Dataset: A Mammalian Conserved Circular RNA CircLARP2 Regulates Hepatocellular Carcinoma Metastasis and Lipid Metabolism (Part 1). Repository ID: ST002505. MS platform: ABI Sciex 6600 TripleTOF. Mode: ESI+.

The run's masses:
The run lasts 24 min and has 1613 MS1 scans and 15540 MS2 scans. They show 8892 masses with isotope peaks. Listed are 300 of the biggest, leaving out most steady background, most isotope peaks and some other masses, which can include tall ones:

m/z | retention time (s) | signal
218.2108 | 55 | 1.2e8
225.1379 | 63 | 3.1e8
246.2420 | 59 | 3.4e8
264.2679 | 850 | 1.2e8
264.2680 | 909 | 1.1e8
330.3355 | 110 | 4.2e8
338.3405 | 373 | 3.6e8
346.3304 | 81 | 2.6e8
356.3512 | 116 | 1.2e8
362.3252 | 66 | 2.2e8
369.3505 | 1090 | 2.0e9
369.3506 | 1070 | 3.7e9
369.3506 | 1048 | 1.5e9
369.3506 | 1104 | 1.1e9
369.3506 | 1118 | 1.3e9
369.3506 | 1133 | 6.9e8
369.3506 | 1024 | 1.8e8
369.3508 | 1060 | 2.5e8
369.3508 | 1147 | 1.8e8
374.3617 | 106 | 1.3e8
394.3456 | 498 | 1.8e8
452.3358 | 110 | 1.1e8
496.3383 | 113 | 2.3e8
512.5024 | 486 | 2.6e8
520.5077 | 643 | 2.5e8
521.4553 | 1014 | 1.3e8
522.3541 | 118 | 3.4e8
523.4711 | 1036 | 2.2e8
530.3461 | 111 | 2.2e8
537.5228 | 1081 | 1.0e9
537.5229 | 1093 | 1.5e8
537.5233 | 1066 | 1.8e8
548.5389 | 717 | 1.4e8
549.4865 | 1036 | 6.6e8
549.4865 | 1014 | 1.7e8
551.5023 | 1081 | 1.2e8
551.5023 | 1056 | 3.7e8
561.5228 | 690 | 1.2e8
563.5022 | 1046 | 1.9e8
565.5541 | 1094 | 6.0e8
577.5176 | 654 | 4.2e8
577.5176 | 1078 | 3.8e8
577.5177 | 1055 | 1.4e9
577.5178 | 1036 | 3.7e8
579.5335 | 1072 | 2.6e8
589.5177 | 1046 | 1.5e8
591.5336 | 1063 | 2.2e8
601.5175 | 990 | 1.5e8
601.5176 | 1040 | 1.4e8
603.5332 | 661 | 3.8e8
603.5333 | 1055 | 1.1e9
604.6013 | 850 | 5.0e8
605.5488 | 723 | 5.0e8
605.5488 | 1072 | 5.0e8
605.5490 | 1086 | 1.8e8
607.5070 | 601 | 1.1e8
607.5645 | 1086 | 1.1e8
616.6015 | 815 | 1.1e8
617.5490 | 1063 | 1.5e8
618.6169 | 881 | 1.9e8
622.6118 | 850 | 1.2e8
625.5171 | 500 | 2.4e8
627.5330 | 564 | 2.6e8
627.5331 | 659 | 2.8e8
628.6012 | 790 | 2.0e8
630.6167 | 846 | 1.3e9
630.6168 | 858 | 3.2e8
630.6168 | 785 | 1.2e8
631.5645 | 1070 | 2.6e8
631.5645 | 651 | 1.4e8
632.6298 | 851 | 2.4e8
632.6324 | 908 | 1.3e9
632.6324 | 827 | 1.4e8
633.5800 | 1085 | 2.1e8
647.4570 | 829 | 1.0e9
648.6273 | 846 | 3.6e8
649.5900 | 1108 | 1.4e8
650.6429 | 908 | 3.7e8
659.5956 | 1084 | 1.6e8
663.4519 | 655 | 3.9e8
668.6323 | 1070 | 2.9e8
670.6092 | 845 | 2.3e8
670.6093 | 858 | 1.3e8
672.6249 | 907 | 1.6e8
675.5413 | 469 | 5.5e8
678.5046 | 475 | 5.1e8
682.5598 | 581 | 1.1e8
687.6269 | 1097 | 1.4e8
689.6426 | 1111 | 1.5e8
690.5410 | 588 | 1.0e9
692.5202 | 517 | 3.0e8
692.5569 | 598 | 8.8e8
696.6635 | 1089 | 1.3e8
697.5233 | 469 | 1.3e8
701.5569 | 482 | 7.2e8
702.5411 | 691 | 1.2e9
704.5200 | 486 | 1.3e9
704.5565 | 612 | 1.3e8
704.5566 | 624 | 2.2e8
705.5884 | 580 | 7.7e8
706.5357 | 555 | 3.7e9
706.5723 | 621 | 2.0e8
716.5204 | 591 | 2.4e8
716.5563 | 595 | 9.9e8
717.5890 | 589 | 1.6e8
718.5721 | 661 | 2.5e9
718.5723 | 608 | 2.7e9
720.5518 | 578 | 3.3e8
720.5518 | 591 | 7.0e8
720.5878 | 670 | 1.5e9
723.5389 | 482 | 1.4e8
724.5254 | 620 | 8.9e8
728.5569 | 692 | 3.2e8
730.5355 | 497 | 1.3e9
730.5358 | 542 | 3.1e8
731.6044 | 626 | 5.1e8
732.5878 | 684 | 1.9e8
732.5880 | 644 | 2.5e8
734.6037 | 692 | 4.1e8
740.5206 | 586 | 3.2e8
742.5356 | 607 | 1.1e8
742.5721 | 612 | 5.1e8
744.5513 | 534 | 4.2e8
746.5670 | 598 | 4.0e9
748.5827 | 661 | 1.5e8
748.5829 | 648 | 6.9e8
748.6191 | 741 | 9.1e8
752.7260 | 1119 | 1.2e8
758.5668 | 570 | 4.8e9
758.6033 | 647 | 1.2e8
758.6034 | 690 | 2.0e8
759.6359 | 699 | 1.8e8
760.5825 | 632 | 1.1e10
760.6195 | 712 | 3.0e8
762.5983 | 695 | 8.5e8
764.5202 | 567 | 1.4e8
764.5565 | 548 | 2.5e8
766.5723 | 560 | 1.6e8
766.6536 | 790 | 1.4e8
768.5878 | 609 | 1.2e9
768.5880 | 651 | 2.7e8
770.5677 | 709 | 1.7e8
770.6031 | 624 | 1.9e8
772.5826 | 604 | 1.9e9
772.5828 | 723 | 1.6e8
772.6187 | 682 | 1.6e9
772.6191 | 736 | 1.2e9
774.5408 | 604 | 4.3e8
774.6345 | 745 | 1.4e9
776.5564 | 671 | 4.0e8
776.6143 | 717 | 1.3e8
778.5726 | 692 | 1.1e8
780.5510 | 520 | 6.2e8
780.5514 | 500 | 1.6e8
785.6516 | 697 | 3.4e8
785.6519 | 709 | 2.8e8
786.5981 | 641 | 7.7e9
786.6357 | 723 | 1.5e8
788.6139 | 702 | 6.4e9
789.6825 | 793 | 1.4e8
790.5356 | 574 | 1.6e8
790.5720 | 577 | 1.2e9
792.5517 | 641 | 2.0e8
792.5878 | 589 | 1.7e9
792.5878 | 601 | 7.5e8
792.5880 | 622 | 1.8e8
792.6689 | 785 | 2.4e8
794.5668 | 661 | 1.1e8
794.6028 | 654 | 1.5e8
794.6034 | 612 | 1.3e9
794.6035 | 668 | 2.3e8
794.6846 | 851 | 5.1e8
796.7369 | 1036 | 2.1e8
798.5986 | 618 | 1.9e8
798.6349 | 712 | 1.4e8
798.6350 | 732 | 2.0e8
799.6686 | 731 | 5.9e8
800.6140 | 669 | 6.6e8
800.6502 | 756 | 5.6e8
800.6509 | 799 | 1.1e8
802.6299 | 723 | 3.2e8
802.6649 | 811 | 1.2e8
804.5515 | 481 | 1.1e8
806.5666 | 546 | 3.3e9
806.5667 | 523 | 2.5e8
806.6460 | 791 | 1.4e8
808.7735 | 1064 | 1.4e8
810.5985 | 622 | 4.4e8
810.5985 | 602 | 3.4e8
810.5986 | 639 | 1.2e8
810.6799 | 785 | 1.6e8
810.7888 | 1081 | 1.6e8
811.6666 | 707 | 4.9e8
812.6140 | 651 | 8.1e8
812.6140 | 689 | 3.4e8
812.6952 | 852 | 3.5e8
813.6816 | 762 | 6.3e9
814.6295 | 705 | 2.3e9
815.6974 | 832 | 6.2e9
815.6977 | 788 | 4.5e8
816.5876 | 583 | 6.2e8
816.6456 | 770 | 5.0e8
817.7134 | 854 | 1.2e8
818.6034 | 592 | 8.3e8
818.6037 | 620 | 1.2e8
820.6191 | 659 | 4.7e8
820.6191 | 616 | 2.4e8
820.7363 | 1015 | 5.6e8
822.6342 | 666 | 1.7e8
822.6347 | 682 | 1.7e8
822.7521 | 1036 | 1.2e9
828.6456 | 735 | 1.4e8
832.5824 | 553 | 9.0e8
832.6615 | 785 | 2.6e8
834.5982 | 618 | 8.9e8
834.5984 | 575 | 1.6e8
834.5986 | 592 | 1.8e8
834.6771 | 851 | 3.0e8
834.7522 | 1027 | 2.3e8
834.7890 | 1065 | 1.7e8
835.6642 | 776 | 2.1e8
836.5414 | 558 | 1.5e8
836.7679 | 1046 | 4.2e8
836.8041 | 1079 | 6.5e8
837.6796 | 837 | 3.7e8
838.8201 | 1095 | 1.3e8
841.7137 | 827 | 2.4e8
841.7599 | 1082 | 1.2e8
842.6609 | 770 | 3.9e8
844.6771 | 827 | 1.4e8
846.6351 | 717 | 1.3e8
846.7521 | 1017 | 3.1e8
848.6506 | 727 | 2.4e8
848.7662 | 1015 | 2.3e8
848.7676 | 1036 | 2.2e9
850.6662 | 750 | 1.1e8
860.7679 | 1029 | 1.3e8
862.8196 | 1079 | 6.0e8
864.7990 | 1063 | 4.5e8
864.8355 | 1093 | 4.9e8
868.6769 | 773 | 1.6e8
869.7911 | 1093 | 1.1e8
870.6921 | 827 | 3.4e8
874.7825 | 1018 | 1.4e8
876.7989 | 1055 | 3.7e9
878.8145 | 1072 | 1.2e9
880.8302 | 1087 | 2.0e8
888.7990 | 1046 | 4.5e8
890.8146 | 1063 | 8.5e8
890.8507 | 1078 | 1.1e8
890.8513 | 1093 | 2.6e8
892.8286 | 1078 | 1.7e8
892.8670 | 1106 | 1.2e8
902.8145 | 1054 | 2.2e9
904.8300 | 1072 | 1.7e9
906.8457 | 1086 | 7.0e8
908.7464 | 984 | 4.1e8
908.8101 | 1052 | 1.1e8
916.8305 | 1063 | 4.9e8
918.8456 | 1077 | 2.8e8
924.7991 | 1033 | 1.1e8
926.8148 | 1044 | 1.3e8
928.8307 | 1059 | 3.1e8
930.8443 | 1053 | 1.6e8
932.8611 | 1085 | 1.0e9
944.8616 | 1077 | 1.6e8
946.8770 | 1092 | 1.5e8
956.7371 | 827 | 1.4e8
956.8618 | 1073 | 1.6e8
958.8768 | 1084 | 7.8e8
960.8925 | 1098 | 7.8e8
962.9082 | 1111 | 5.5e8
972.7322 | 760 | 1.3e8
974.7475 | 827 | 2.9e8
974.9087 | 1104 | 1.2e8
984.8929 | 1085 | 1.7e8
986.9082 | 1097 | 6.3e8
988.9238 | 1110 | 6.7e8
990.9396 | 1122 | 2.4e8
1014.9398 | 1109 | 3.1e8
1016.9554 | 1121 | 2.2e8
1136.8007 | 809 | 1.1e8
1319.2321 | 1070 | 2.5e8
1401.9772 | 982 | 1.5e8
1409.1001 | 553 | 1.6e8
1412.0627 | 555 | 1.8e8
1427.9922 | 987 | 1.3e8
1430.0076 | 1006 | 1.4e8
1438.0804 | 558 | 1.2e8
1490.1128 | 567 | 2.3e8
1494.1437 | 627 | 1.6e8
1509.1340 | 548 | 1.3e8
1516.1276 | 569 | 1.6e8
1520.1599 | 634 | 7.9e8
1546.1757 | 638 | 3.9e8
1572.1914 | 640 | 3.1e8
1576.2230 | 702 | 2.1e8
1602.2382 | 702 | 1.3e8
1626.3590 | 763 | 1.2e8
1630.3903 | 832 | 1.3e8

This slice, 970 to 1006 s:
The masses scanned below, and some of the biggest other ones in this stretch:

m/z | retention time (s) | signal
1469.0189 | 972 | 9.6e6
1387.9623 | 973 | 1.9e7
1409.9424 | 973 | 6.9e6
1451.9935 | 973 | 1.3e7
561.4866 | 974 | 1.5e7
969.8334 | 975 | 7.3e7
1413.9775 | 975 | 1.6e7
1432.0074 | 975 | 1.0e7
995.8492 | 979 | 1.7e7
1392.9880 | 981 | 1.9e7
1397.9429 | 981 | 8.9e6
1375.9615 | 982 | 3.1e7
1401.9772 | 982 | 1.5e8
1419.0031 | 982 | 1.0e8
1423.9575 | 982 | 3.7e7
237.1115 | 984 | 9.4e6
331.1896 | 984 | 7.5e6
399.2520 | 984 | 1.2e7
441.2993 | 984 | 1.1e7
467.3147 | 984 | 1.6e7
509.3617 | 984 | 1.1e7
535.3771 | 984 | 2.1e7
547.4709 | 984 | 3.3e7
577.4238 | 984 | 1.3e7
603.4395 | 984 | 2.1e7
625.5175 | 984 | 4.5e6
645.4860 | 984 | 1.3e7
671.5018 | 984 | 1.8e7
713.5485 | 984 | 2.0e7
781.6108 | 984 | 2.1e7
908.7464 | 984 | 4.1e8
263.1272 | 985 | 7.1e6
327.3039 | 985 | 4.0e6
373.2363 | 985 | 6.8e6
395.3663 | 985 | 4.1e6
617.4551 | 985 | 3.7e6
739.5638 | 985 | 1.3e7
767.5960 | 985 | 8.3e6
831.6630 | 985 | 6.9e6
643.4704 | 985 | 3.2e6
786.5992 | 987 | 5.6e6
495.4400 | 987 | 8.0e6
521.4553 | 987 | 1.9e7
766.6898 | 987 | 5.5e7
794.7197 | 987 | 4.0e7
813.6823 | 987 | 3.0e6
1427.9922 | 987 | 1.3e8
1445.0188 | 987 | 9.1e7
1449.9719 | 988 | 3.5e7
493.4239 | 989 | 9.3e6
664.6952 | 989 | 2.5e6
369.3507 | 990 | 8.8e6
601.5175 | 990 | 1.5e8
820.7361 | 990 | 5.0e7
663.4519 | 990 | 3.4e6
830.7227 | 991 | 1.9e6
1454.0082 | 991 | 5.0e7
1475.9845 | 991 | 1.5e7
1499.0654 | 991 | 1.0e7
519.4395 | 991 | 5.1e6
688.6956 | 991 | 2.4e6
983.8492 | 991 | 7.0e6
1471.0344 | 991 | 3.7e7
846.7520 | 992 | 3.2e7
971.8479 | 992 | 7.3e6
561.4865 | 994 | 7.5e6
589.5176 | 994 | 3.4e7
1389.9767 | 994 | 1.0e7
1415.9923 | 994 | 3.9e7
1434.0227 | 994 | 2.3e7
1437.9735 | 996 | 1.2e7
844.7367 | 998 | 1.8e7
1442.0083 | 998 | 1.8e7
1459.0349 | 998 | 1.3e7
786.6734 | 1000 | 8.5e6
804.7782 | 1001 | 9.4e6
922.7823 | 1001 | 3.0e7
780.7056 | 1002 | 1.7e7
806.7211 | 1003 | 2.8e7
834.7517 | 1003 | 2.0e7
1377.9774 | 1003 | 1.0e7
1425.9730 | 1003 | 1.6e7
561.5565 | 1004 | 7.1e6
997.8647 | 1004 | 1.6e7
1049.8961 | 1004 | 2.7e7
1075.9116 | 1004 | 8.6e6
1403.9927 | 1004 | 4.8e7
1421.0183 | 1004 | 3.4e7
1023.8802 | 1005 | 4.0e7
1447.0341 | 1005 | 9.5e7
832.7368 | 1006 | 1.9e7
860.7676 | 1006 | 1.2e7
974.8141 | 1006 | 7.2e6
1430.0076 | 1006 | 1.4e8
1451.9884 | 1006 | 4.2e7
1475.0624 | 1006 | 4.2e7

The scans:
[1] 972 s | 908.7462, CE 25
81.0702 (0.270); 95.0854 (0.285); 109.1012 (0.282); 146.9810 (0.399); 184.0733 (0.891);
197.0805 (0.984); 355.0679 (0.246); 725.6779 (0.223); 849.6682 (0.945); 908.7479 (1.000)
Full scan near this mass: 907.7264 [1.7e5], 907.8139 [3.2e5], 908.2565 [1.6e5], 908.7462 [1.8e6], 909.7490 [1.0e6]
Small ions: 109.1012 C8H13+, 95.0854 C7H11+, 81.0702 C6H9+.

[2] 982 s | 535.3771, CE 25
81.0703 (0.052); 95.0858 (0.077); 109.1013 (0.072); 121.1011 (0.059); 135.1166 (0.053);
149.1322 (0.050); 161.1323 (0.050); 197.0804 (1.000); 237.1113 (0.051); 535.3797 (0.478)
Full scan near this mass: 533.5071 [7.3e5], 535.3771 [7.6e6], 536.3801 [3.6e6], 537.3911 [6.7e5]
Best ion formula, uncertain: C35H51O4+. (p = 0.69).
Annotated peaks: m/z 81.0703 C6H9+; m/z 95.0858 C7H11+; m/z 109.1013 C8H13+; m/z 121.1011 C9H13+; m/z 135.1166 C10H15+; m/z 149.1322 C11H17+; m/z 161.1323 C12H17+; m/z 197.0804 C10H13O4+; m/z 237.1113 C13H17O4+; m/z 535.3797 C35H51O4+ (precursor)

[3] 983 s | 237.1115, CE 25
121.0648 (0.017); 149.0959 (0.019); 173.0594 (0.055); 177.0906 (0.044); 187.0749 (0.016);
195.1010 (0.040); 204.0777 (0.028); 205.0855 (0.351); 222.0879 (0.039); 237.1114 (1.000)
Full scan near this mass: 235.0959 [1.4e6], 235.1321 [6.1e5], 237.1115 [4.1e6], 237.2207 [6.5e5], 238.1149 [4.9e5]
Composition C13H17O4+; not identified further. (p = 1.00). Likely class: Benzopyrans.
Annotated peaks: m/z 121.0648 C8H9O+ (loss of C5H8O3); m/z 149.0959 C10H13O+ (loss of C3H4O3); m/z 173.0594 C11H9O2+; m/z 177.0906 C11H13O2+ (loss of C2H4O2); m/z 187.0749 C12H11O2+; m/z 195.1010 C11H15O3+ (loss of C2H2O); m/z 205.0855 C12H13O3+ (loss of CH4O); m/z 222.0879 C12H14O4+•; m/z 237.1114 C13H17O4+ (precursor)

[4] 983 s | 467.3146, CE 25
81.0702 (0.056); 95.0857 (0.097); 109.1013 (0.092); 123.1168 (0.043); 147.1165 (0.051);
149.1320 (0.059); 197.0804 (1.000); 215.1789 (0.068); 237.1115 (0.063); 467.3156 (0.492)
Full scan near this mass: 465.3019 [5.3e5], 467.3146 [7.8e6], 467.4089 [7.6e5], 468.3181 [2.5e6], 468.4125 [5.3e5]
Best ion formula, uncertain: C30H43O4+. (p = 0.74).
Annotated peaks: m/z 81.0702 C6H9+; m/z 95.0857 C7H11+; m/z 109.1013 C8H13+; m/z 123.1168 C9H15+; m/z 147.1165 C11H15+; m/z 149.1320 C11H17+; m/z 197.0804 C10H13O4+; m/z 215.1789 C16H23+; m/z 237.1115 C13H17O4+; m/z 467.3156 C30H43O4+ (precursor)

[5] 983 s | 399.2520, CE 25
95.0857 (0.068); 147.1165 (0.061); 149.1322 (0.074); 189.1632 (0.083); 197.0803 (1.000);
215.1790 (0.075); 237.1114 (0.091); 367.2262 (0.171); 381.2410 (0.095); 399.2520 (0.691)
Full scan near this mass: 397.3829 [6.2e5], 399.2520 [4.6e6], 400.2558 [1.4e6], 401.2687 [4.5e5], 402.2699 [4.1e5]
Composition C25H35O4+; not identified further. (p = 0.98).
Annotated peaks: m/z 95.0857 C7H11+; m/z 147.1165 C11H15+; m/z 149.1322 C11H17+; m/z 189.1632 C14H21+; m/z 197.0803 C10H13O4+; m/z 215.1790 C16H23+ (loss of C9H12O4); m/z 237.1114 C13H17O4+ (loss of C12H18); m/z 367.2262 C24H31O3+ (loss of CH4O); m/z 399.2520 C25H35O4+ (precursor)

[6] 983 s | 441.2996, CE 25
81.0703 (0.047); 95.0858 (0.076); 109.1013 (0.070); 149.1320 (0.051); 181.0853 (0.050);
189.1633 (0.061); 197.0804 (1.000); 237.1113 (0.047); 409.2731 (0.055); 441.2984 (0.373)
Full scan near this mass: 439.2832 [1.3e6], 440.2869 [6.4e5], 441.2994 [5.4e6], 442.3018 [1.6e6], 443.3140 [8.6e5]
Best ion formula, uncertain: C28H41O4+. (p = 0.89).
Annotated peaks: m/z 81.0703 C6H9+; m/z 95.0858 C7H11+; m/z 109.1013 C8H13+; m/z 149.1320 C11H17+; m/z 181.0853 C10H13O3+; m/z 189.1633 C14H21+; m/z 197.0804 C10H13O4+; m/z 237.1113 C13H17O4+; m/z 409.2731 C27H37O3+ (loss of CH4O); m/z 441.2984 C28H41O4+ (precursor)

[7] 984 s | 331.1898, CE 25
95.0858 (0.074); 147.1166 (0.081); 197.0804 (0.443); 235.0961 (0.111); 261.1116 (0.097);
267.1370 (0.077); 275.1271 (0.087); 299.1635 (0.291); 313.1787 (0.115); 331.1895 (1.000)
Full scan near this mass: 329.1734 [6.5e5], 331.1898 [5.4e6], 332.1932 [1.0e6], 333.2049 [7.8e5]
Composition C20H27O4+; not identified further. (p = 0.99).
Annotated peaks: m/z 95.0858 C7H11+; m/z 147.1166 C11H15+ (loss of C9H12O4); m/z 197.0804 C10H13O4+ (loss of C10H14); m/z 235.0961 C13H15O4+ (loss of C7H12); m/z 261.1116 C15H17O4+ (loss of C5H10); m/z 275.1271 C16H19O4+ (loss of C4H8); m/z 299.1635 C19H23O3+ (loss of CH4O); m/z 331.1895 C20H27O4+ (precursor)

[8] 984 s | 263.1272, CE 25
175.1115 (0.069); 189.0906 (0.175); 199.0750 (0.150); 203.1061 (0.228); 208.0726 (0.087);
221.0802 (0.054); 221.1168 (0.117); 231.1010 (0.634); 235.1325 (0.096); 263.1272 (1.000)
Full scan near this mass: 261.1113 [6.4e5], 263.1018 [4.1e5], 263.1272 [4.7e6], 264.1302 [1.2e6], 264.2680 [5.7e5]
Composition C15H19O4+; not identified further. (p = 0.99). Likely class: Prenol lipids.
Annotated peaks: m/z 175.1115 C12H15O+ (loss of C3H4O3); m/z 189.0906 C12H13O2+ (loss of C3H6O2); m/z 199.0750 C13H11O2+; m/z 203.1061 C13H15O2+ (loss of C2H4O2); m/z 208.0726 C11H12O4+•; m/z 221.0802 C12H13O4+ (loss of C3H6); m/z 221.1168 C13H17O3+ (loss of C2H2O); m/z 231.1010 C14H15O3+ (loss of CH4O); m/z 235.1325 C14H19O3+ (loss of CO); m/z 263.1272 C15H19O4+ (precursor)

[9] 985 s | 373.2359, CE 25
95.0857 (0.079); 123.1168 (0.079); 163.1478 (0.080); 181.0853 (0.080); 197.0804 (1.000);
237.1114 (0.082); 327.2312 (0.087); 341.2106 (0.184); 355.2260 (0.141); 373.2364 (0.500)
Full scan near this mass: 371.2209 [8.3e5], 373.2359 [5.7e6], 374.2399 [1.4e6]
Composition C23H33O4+; not identified further. (p = 0.98).
Annotated peaks: m/z 95.0857 C7H11+; m/z 123.1168 C9H15+; m/z 163.1478 C12H19+; m/z 181.0853 C10H13O3+ (loss of C13H20O); m/z 197.0804 C10H13O4+ (loss of C13H20); m/z 237.1114 C13H17O4+ (loss of C10H16); m/z 327.2312 C22H31O2+ (loss of CH2O2); m/z 341.2106 C22H29O3+ (loss of CH4O); m/z 355.2260 C23H31O3+ (loss of H2O); m/z 373.2364 C23H33O4+ (precursor)

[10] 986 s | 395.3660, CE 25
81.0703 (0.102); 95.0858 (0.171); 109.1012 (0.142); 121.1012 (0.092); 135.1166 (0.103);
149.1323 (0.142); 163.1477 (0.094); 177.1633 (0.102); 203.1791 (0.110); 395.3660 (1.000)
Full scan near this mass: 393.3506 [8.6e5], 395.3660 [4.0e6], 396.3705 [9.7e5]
Composition C29H47+; not identified further. (p = 0.99). Likely class: Steroids and steroid derivatives.
Annotated peaks: m/z 81.0703 C6H9+; m/z 95.0858 C7H11+; m/z 109.1012 C8H13+; m/z 121.1012 C9H13+; m/z 135.1166 C10H15+; m/z 149.1323 C11H17+; m/z 163.1477 C12H19+; m/z 177.1633 C13H21+; m/z 203.1791 C15H23+ (loss of C14H24); m/z 395.3660 C29H47+ (precursor)

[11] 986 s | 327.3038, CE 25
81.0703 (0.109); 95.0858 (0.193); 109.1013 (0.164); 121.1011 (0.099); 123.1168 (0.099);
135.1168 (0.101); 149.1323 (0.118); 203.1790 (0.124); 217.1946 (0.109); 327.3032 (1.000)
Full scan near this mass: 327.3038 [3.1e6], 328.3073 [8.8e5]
Composition C24H39+; not identified further. (p = 0.92).
Annotated peaks: m/z 81.0703 C6H9+; m/z 95.0858 C7H11+; m/z 109.1013 C8H13+; m/z 121.1011 C9H13+; m/z 123.1168 C9H15+; m/z 135.1168 C10H15+ (loss of C14H24); m/z 149.1323 C11H17+ (loss of C13H22); m/z 203.1790 C15H23+ (loss of C9H16); m/z 217.1946 C16H25+ (loss of C8H14); m/z 327.3032 C24H39+ (precursor)

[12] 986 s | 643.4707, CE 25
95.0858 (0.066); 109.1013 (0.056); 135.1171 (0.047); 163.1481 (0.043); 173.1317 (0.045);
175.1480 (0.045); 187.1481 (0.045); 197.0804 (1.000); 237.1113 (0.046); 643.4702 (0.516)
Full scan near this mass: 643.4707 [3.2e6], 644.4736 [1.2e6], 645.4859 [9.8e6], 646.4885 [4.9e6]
Formula candidates: C43H63O4+ 0.80. If right, neutral C43H62O4, [M+H]+. Assuming C43H63O4+: fragment formulas: 237.1113 C13H17O4+, 197.0804 C10H13O4+, 187.1481 C14H19+, 175.1480 C13H19+, 173.1317 C13H17+, 163.1481 C12H19+, 135.1171 C10H15+, 109.1013 C8H13+, 95.0858 C7H11+.

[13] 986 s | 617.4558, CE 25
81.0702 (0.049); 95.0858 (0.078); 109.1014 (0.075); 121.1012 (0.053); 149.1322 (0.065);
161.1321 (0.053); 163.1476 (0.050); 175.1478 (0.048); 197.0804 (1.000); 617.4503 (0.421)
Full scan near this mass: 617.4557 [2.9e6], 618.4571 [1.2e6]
Formula candidates: C41H61O4+ 0.63. If right, neutral C41H60O4, [M+H]+. Assuming C41H61O4+: assigned product ions: 197.0804 C10H13O4+, 175.1478 C13H19+, 163.1476 C12H19+, 161.1321 C12H17+, 149.1322 C11H17+, 121.1012 C9H13+, 109.1014 C8H13+, 95.0858 C7H11+, 81.0702 C6H9+.

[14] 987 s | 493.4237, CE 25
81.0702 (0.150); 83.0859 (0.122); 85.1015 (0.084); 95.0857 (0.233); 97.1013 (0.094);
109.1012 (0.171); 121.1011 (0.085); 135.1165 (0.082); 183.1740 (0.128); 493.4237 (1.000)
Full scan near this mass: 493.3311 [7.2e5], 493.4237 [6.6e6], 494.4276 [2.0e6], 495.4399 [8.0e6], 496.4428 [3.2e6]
Composition C31H57O4+; not identified further. (p = 0.99). Likely class: Glycerolipids.
Annotated peaks: m/z 81.0702 C6H9+; m/z 83.0859 C6H11+; m/z 85.1015 C6H13+; m/z 95.0857 C7H11+; m/z 97.1013 C7H13+; m/z 109.1012 C8H13+; m/z 121.1011 C9H13+; m/z 135.1165 C10H15+; m/z 183.1740 C12H23O+; m/z 493.4237 C31H57O4+ (precursor)

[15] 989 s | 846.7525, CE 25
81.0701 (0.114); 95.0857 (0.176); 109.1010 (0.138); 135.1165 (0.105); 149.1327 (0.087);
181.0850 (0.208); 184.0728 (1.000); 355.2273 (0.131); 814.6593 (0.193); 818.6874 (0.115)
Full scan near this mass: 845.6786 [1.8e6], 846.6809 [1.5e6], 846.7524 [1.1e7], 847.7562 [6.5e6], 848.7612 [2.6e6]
Small ions: 149.1327 C11H17+, 135.1165 C10H15+, 109.1010 C8H13+, 95.0857 C7H11+, 81.0701 C6H9+.

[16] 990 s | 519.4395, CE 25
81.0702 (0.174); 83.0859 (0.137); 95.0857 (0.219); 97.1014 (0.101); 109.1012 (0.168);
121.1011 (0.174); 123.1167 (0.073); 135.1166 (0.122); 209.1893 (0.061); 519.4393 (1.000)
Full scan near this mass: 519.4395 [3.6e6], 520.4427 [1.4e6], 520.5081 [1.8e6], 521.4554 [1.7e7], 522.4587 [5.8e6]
Composition C33H59O4+; not identified further. (p = 0.94). Likely class: Glycerolipids.
Annotated peaks: m/z 81.0702 C6H9+; m/z 83.0859 C6H11+; m/z 95.0857 C7H11+; m/z 97.1014 C7H13+; m/z 109.1012 C8H13+; m/z 121.1011 C9H13+; m/z 123.1167 C9H15+; m/z 135.1166 C10H15+; m/z 209.1893 C14H25O+; m/z 519.4393 C33H59O4+ (precursor)

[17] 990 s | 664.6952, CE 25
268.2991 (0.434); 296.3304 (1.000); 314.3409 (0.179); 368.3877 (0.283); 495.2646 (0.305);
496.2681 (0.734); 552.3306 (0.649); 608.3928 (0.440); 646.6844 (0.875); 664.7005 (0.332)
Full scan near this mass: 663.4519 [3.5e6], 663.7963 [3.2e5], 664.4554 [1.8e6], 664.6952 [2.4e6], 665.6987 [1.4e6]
C44H90NO2+; most likely C44H89NO2 as [M+H]+. No structure assigned. (p = 0.74).
Annotated peaks: m/z 268.2991 C18H38N+; m/z 296.3304 C20H42N+; m/z 314.3409 C20H44NO+; m/z 368.3877 C24H50NO+; m/z 646.6844 C44H88NO+ (loss of H2O); m/z 664.7005 C44H90NO2+ (precursor)

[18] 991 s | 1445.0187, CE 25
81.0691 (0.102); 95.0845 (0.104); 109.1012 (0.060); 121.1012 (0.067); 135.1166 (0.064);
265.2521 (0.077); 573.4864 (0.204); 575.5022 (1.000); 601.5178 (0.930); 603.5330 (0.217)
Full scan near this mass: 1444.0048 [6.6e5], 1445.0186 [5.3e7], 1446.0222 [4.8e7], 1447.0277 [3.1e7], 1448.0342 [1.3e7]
Composition C79H148NO17P2+; not identified further. Some main peaks are unassigned, so the spectrum may be mixed.

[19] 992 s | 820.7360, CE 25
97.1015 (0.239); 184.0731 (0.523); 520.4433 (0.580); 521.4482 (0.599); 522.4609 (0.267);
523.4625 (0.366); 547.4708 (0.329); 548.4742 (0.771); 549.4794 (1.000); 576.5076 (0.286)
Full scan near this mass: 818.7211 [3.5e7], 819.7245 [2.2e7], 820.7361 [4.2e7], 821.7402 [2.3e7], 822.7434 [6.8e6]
Small ions: 97.1015 C7H13+.

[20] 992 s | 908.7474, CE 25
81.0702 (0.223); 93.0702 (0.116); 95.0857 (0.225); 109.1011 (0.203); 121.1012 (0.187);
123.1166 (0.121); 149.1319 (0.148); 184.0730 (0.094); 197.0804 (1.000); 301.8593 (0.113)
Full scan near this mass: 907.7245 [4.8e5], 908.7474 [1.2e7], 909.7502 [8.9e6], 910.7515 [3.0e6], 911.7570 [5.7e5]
Small ions: 123.1166 C9H15+, 121.1012 C9H13+, 109.1011 C8H13+, 95.0857 C7H11+, 93.0702 C7H9+, 81.0702 C6H9+.

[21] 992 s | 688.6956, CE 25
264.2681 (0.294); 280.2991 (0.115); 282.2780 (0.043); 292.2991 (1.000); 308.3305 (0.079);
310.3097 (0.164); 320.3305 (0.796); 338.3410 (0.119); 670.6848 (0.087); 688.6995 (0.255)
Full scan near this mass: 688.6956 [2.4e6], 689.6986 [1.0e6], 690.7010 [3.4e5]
Composition C46H90NO2+; not identified further. (p = 0.99). Likely class: Sphingolipids.
Annotated peaks: m/z 264.2681 C18H34N+; m/z 280.2991 C19H38N+; m/z 292.2991 C20H38N+; m/z 308.3305 C21H42N+; m/z 310.3097 C20H40NO+; m/z 320.3305 C22H42N+; m/z 338.3410 C22H44NO+; m/z 670.6848 C46H88NO+ (loss of H2O); m/z 688.6995 C46H90NO2+ (precursor)

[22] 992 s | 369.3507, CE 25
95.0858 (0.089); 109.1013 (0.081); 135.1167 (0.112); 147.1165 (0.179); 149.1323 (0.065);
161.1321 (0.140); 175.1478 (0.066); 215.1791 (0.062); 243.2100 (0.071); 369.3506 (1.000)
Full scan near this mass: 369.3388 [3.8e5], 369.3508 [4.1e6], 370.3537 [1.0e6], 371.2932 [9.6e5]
Composition C27H45+; not identified further. (p = 1.00). Likely class: Steroids and steroid derivatives.
Annotated peaks: m/z 95.0858 C7H11+; m/z 109.1013 C8H13+; m/z 135.1167 C10H15+; m/z 147.1165 C11H15+; m/z 149.1323 C11H17+; m/z 161.1321 C12H17+; m/z 175.1478 C13H19+ (loss of C14H26); m/z 215.1791 C16H23+ (loss of C11H22); m/z 243.2100 C18H27+ (loss of C9H18); m/z 369.3506 C27H45+ (precursor)

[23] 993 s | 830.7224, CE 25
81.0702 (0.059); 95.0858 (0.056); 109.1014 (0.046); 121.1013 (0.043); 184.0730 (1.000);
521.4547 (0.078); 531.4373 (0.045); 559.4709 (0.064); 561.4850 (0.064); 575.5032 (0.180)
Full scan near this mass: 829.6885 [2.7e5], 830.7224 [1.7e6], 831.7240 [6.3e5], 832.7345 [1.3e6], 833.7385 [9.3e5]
Small ions: 95.0858 C7H11+, 81.0702 C6H9+.

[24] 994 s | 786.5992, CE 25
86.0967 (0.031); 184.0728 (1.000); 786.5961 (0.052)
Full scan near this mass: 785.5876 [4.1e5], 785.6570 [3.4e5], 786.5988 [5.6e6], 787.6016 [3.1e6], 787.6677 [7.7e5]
Composition C44H85NO8P+; not identified further. (p = 1.00). Likely class: Glycerophospholipids.
Annotated peaks: m/z 184.0728 C5H15NO4P+; m/z 786.5961 C44H85NO8P+ (precursor)

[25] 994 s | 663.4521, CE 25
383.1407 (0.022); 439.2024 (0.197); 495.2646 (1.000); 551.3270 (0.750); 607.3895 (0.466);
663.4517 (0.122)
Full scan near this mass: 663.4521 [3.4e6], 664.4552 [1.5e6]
Putatively Tris(2,4-di-tert-butylphenyl)phosphate (C42H63O4P, [M+H]+): CC(C)(C)c1ccc(OP(=O)(Oc2ccc(C(C)(C)C)cc2C(C)(C)C)Oc2ccc(C(C)(C)C)cc2C(C)(C)C)c(C(C)(C)C)c1. Compound class: Organic acids and derivatives > Organic phosphoric acids and derivatives.
Annotated peaks: m/z 383.1407 C22H24O4P+; m/z 439.2024 C26H32O4P+; m/z 495.2646 C30H40O4P+ (loss of C12H24); m/z 551.3270 C34H48O4P+ (loss of C8H16); m/z 607.3895 C38H56O4P+ (loss of C4H8); m/z 663.4517 C42H64O4P+ (precursor)

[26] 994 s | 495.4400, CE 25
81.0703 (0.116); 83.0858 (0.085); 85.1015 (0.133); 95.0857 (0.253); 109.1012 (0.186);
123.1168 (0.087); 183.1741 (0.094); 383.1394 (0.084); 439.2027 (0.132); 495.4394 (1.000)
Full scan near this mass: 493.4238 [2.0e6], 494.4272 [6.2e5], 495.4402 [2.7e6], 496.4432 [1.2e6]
Best ion formula, uncertain: C31H59O4+. This scan alone may not settle the call. (p = 0.79).
Annotated peaks: m/z 81.0703 C6H9+; m/z 83.0858 C6H11+; m/z 85.1015 C6H13+; m/z 95.0857 C7H11+; m/z 109.1012 C8H13+; m/z 123.1168 C9H15+; m/z 183.1741 C12H23O+; m/z 495.4394 C31H59O4+ (precursor)

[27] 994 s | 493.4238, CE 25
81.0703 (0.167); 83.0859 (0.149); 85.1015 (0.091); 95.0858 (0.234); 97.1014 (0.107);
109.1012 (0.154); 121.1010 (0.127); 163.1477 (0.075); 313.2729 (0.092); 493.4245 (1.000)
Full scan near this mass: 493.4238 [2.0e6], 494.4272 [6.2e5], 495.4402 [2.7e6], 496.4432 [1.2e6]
Composition C31H57O4+; not identified further. (p = 0.99). Likely class: Glycerolipids.
Annotated peaks: m/z 81.0703 C6H9+; m/z 83.0859 C6H11+; m/z 85.1015 C6H13+; m/z 95.0858 C7H11+; m/z 97.1014 C7H13+; m/z 109.1012 C8H13+; m/z 121.1010 C9H13+; m/z 163.1477 C12H19+; m/z 313.2729 C19H37O3+ (loss of C12H20O); m/z 493.4245 C31H57O4+ (precursor)

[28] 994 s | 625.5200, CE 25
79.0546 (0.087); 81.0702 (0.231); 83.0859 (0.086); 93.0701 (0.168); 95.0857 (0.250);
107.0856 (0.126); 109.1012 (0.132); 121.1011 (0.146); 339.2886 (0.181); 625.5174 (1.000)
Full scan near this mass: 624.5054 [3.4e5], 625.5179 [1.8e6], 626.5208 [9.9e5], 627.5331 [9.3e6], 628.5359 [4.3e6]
C41H69O4+; most likely C41H70O5 as [M+H-H2O]+. No structure assigned. (p = 0.95). Likely class: Glycerolipids.
Annotated peaks: m/z 79.0546 C6H7+; m/z 81.0702 C6H9+; m/z 83.0859 C6H11+; m/z 93.0701 C7H9+; m/z 95.0857 C7H11+; m/z 107.0856 C8H11+; m/z 109.1012 C8H13+; m/z 121.1011 C9H13+; m/z 339.2886 C21H39O3+; m/z 625.5174 C41H69O4+ (precursor)

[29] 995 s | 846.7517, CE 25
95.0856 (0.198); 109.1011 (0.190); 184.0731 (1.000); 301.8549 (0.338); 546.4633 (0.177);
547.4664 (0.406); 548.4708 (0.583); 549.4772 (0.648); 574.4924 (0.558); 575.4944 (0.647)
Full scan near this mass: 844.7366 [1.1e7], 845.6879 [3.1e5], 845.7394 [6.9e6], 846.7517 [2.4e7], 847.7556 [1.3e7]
Small ions: 109.1011 C8H13+, 95.0856 C7H11+.

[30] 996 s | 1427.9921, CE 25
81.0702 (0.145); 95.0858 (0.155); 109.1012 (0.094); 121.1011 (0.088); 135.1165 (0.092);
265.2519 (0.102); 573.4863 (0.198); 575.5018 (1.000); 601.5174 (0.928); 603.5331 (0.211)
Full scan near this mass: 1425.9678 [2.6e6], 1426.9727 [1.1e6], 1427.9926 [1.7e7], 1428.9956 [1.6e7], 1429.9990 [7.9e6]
Appears at about the same time as scan 18, and the two masses fit one molecule, C79H144O17P2, as [M+NH4]+ there and [M+H]+ here. So this ion is probably C79H145O17P2+.

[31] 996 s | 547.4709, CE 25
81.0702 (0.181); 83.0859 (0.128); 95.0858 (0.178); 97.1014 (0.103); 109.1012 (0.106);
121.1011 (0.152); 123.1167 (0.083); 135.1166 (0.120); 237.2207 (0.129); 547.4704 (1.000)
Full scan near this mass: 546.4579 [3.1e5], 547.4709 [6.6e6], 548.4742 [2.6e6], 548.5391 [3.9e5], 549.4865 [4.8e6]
Composition C35H63O4+; not identified further. (p = 0.99). Likely class: Glycerolipids.
Annotated peaks: m/z 81.0702 C6H9+; m/z 83.0859 C6H11+; m/z 95.0858 C7H11+; m/z 97.1014 C7H13+; m/z 109.1012 C8H13+; m/z 121.1011 C9H13+; m/z 123.1167 C9H15+; m/z 135.1166 C10H15+; m/z 237.2207 C16H29O+; m/z 547.4704 C35H63O4+ (precursor)

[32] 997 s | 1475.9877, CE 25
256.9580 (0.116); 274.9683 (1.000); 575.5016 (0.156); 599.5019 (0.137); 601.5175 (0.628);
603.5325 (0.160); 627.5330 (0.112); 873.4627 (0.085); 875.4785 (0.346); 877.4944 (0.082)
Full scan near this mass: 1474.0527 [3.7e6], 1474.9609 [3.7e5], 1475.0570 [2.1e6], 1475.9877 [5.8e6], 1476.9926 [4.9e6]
Composition C81H146NaO17P2+; not identified further. Another ion of the same compound would help confirm this. Some main peaks are unassigned, so the spectrum may be mixed.

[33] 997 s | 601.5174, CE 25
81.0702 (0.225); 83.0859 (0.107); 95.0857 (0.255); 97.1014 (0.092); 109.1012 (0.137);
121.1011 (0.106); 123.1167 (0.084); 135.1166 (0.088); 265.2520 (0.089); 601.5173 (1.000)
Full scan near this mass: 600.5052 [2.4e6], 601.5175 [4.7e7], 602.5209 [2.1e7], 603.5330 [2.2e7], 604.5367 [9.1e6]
Composition C39H69O4+; not identified further. (p = 1.00). Likely class: Glycerolipids.
Annotated peaks: m/z 81.0702 C6H9+; m/z 83.0859 C6H11+; m/z 95.0857 C7H11+; m/z 97.1014 C7H13+; m/z 109.1012 C8H13+; m/z 121.1011 C9H13+; m/z 123.1167 C9H15+; m/z 135.1166 C10H15+; m/z 265.2520 C18H33O+; m/z 601.5173 C39H69O4+ (precursor)

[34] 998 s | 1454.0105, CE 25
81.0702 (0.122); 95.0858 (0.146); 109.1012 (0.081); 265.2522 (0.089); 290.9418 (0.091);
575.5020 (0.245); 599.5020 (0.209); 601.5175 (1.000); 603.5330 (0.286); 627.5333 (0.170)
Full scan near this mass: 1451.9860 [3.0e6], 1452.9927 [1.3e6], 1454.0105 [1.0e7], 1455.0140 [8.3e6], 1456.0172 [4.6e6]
Appears at about the same time as scan 32, and together they fit one molecule, C81H146O17P2, as [M+Na]+ there and [M+H]+ here. So this ion is probably C81H147O17P2+.

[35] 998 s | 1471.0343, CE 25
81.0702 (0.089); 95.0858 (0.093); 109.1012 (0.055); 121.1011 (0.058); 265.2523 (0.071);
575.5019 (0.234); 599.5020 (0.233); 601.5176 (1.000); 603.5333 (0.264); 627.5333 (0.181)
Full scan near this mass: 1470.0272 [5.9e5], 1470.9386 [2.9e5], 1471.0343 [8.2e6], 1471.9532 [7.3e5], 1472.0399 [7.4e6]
Comes out with scan 32, and together they fit one molecule, C81H146O17P2, as [M+Na]+ there and [M+NH4]+ here. That would make the ion C81H150NO17P2+.

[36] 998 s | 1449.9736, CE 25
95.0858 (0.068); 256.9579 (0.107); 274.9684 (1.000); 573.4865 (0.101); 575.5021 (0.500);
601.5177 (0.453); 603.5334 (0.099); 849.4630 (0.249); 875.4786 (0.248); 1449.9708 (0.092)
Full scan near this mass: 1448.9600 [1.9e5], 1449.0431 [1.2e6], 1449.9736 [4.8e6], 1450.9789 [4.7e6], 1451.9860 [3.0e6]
Comes out with scan 18, and the two masses fit one molecule, C79H144O17P2, as [M+NH4]+ there and [M+Na]+ here. So this ion is probably C79H144NaO17P2+.

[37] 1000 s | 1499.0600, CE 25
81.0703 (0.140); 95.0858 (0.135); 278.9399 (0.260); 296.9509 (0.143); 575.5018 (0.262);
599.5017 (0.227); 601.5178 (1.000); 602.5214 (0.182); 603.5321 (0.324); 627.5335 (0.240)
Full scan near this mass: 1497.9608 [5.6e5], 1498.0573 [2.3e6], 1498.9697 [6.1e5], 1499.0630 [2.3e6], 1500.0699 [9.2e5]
Best ion formula, uncertain: C83H154NO17P2+. Some main peaks are unassigned, so the spectrum may be mixed.

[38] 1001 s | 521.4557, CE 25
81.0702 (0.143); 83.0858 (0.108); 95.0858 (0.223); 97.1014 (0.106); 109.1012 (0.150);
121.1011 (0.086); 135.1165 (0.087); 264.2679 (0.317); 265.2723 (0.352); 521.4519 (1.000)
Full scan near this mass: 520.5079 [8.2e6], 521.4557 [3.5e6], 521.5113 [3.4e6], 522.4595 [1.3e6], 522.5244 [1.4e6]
Small ions: 135.1165 C10H15+, 121.1011 C9H13+, 109.1012 C8H13+, 97.1014 C7H13+, 95.0858 C7H11+, 83.0858 C6H11+, 81.0702 C6H9+.

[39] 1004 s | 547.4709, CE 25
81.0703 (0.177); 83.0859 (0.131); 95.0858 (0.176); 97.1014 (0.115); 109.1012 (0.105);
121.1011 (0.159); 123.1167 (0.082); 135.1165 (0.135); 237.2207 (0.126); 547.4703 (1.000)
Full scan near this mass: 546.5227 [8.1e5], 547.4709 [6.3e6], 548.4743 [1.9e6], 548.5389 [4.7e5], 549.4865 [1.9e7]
Composition C35H63O4+; not identified further. (p = 0.99). Likely class: Glycerolipids.
Annotated peaks: m/z 81.0703 C6H9+; m/z 83.0859 C6H11+; m/z 95.0858 C7H11+; m/z 97.1014 C7H13+; m/z 109.1012 C8H13+; m/z 121.1011 C9H13+; m/z 123.1167 C9H15+; m/z 135.1165 C10H15+; m/z 237.2207 C16H29O+; m/z 547.4703 C35H63O4+ (precursor)

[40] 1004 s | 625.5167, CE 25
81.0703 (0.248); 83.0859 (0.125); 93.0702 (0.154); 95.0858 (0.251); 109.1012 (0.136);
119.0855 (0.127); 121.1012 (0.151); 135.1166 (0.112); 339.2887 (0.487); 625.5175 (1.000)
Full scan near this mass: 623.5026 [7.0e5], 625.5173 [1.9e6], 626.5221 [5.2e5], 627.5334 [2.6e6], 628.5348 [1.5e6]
Composition C41H69O4+; not identified further. (p = 0.98). Likely class: Glycerolipids.
Annotated peaks: m/z 81.0703 C6H9+; m/z 83.0859 C6H11+; m/z 93.0702 C7H9+; m/z 95.0858 C7H11+; m/z 109.1012 C8H13+; m/z 119.0855 C9H11+; m/z 121.1012 C9H13+; m/z 135.1166 C10H15+; m/z 339.2887 C21H39O3+; m/z 625.5175 C41H69O4+ (precursor)

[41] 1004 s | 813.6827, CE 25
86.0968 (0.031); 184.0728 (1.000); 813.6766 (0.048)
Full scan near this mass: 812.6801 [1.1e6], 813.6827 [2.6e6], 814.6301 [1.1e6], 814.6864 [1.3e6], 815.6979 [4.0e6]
C47H94N2O6P+; most likely C47H93N2O6P as [M+H]+. No structure assigned. (p = 0.97). Likely class: Sphingolipids.
Annotated peaks: m/z 184.0728 C5H15NO4P+; m/z 813.6766 C47H94N2O6P+ (precursor)

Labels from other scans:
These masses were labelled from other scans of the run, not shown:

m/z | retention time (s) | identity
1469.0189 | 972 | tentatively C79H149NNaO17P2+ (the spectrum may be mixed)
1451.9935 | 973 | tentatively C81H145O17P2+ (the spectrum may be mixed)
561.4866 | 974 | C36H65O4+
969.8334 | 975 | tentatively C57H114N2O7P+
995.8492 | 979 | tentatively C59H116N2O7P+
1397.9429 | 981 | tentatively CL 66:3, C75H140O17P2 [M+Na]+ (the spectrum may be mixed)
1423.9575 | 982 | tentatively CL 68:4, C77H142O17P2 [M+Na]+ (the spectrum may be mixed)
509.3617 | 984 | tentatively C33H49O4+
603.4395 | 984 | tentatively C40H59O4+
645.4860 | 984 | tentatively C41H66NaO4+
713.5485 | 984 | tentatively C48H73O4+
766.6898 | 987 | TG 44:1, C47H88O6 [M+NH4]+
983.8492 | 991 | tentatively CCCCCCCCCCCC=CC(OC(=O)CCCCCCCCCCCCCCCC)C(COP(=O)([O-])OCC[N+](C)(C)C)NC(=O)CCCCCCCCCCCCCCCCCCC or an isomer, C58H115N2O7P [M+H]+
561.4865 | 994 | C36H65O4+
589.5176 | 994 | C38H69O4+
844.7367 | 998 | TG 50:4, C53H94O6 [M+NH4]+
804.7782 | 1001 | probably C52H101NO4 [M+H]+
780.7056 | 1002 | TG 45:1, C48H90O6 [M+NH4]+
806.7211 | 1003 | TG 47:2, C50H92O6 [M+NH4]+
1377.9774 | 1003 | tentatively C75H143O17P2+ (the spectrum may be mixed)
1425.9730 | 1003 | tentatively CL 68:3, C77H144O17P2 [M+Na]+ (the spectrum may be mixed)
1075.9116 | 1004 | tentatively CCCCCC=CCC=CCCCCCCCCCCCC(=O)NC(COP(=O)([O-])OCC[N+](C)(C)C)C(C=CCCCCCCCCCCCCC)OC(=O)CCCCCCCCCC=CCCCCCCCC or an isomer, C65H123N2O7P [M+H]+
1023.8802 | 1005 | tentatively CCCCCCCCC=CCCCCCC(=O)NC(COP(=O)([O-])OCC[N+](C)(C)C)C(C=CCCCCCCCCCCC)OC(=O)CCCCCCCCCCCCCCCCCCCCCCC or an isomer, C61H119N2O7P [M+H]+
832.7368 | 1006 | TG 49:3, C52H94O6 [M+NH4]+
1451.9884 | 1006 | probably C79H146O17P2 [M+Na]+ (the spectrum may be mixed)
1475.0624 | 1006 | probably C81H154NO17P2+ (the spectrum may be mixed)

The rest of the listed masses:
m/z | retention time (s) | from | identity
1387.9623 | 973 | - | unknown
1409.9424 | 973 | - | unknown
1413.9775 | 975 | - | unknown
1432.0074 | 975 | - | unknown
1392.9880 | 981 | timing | probably [M+NH4]+ of the molecule that gives 1397.9429 (tentatively CL 66:3)
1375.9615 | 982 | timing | probably [M+H]+ of the molecule that gives 1397.9429 (tentatively CL 66:3)
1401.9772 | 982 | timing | probably [M+H]+ of the molecule that gives 1423.9575 (tentatively CL 68:4)
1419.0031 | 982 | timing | probably [M+NH4]+ of the molecule that gives 1423.9575 (tentatively CL 68:4)
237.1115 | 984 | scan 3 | C13H17O4+
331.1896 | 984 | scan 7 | C20H27O4+
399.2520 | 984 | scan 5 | C25H35O4+
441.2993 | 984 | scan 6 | tentatively C28H41O4+
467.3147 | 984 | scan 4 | tentatively C30H43O4+
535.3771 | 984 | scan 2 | tentatively C35H51O4+
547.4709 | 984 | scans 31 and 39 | C35H63O4+
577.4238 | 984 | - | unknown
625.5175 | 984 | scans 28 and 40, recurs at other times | probably C41H70O5 [M+H-H2O]+ (perhaps background, or a peak's tail)
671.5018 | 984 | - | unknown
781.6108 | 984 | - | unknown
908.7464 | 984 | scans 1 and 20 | unknown
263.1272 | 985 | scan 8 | C15H19O4+
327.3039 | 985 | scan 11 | C24H39+
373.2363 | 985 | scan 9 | C23H33O4+
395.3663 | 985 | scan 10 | C29H47+
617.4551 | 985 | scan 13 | unknown
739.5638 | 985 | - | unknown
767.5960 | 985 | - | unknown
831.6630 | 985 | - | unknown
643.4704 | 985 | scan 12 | unknown
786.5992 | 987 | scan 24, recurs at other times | C44H85NO8P+ (perhaps background, or a peak's tail)
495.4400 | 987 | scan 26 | tentatively C31H59O4+
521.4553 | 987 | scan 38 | unknown
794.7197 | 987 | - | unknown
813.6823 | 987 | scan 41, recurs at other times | probably C47H93N2O6P [M+H]+ (perhaps background, or a peak's tail)
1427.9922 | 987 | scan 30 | probably C79H145O17P2+ (the spectrum may be mixed), which with 1449.9719 and 1445.0188 fits [M+H]+ of C79H144O17P2
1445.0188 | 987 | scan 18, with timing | probably [M+NH4]+ of the molecule that gives 1427.9922 (C79H144O17P2)
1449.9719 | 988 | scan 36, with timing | probably [M+Na]+ of the molecule that gives 1427.9922 (C79H144O17P2)
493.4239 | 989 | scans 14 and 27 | C31H57O4+
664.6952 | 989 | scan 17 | probably C44H89NO2 [M+H]+
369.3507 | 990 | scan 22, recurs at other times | C27H45+ (perhaps background, or a peak's tail)
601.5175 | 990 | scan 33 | C39H69O4+
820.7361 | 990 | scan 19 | unknown
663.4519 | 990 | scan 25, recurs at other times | putatively Tris(2,4-di-tert-butylphenyl)phosphate, C42H63O4P [M+H]+, usually a lab contaminant (perhaps background, or a peak's tail)
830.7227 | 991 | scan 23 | unknown
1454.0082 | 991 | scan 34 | probably C81H147O17P2+ (the spectrum may be mixed), which with 1475.9845 and 1471.0344 fits [M+H]+ of C81H146O17P2
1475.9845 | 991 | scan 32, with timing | probably [M+Na]+ of the molecule that gives 1454.0082 (C81H146O17P2)
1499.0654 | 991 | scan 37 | tentatively C83H154NO17P2+ (the spectrum may be mixed)
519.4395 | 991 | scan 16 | C33H59O4+
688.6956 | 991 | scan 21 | C46H90NO2+
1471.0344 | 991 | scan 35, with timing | probably [M+NH4]+ of the molecule that gives 1454.0082 (C81H146O17P2)
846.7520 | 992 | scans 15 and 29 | unknown
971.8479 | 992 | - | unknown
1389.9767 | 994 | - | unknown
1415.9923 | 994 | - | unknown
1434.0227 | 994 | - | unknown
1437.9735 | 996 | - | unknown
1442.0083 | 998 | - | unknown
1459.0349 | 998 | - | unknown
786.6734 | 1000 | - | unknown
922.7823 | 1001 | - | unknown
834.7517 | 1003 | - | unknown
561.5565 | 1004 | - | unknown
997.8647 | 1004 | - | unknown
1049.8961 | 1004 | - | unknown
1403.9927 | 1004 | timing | probably [M+H]+ of the molecule that gives 1425.9730 (tentatively CL 68:3)
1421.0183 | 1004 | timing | probably [M+NH4]+ of the molecule that gives 1425.9730 (tentatively CL 68:3)
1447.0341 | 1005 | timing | probably [M+NH4]+ of the molecule that gives 1451.9884 (C79H146O17P2)
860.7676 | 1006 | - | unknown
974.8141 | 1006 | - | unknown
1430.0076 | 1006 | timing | probably [M+H]+ of the molecule that gives 1451.9884 (C79H146O17P2)

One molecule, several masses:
- At 981 s, 3 masses probably come from one molecule, tentatively CL 66:3 (C75H140O17P2): 1397.9429 [M+Na]+, 1375.9615 [M+H]+ and 1392.9880 [M+NH4]+.
- At 982 s, 3 masses probably come from one molecule, tentatively CL 68:4 (C77H142O17P2): 1423.9575 [M+Na]+, 1401.9772 [M+H]+ and 1419.0031 [M+NH4]+.
- At 987 s, 3 masses probably come from one molecule, C79H144O17P2: 1427.9922 [M+H]+, 1449.9719 [M+Na]+ and 1445.0188 [M+NH4]+.
- At 991 s, 3 masses probably come from one molecule, C81H146O17P2: 1454.0082 [M+H]+, 1475.9845 [M+Na]+ and 1471.0344 [M+NH4]+.
- At 1003 s, 3 masses probably come from one molecule, tentatively CL 68:3 (C77H144O17P2): 1425.9730 [M+Na]+, 1403.9927 [M+H]+ and 1421.0183 [M+NH4]+.
- At 1006 s, 3 masses probably come from one molecule, C79H146O17P2: 1451.9884 [M+Na]+, 1430.0076 [M+H]+ and 1447.0341 [M+NH4]+.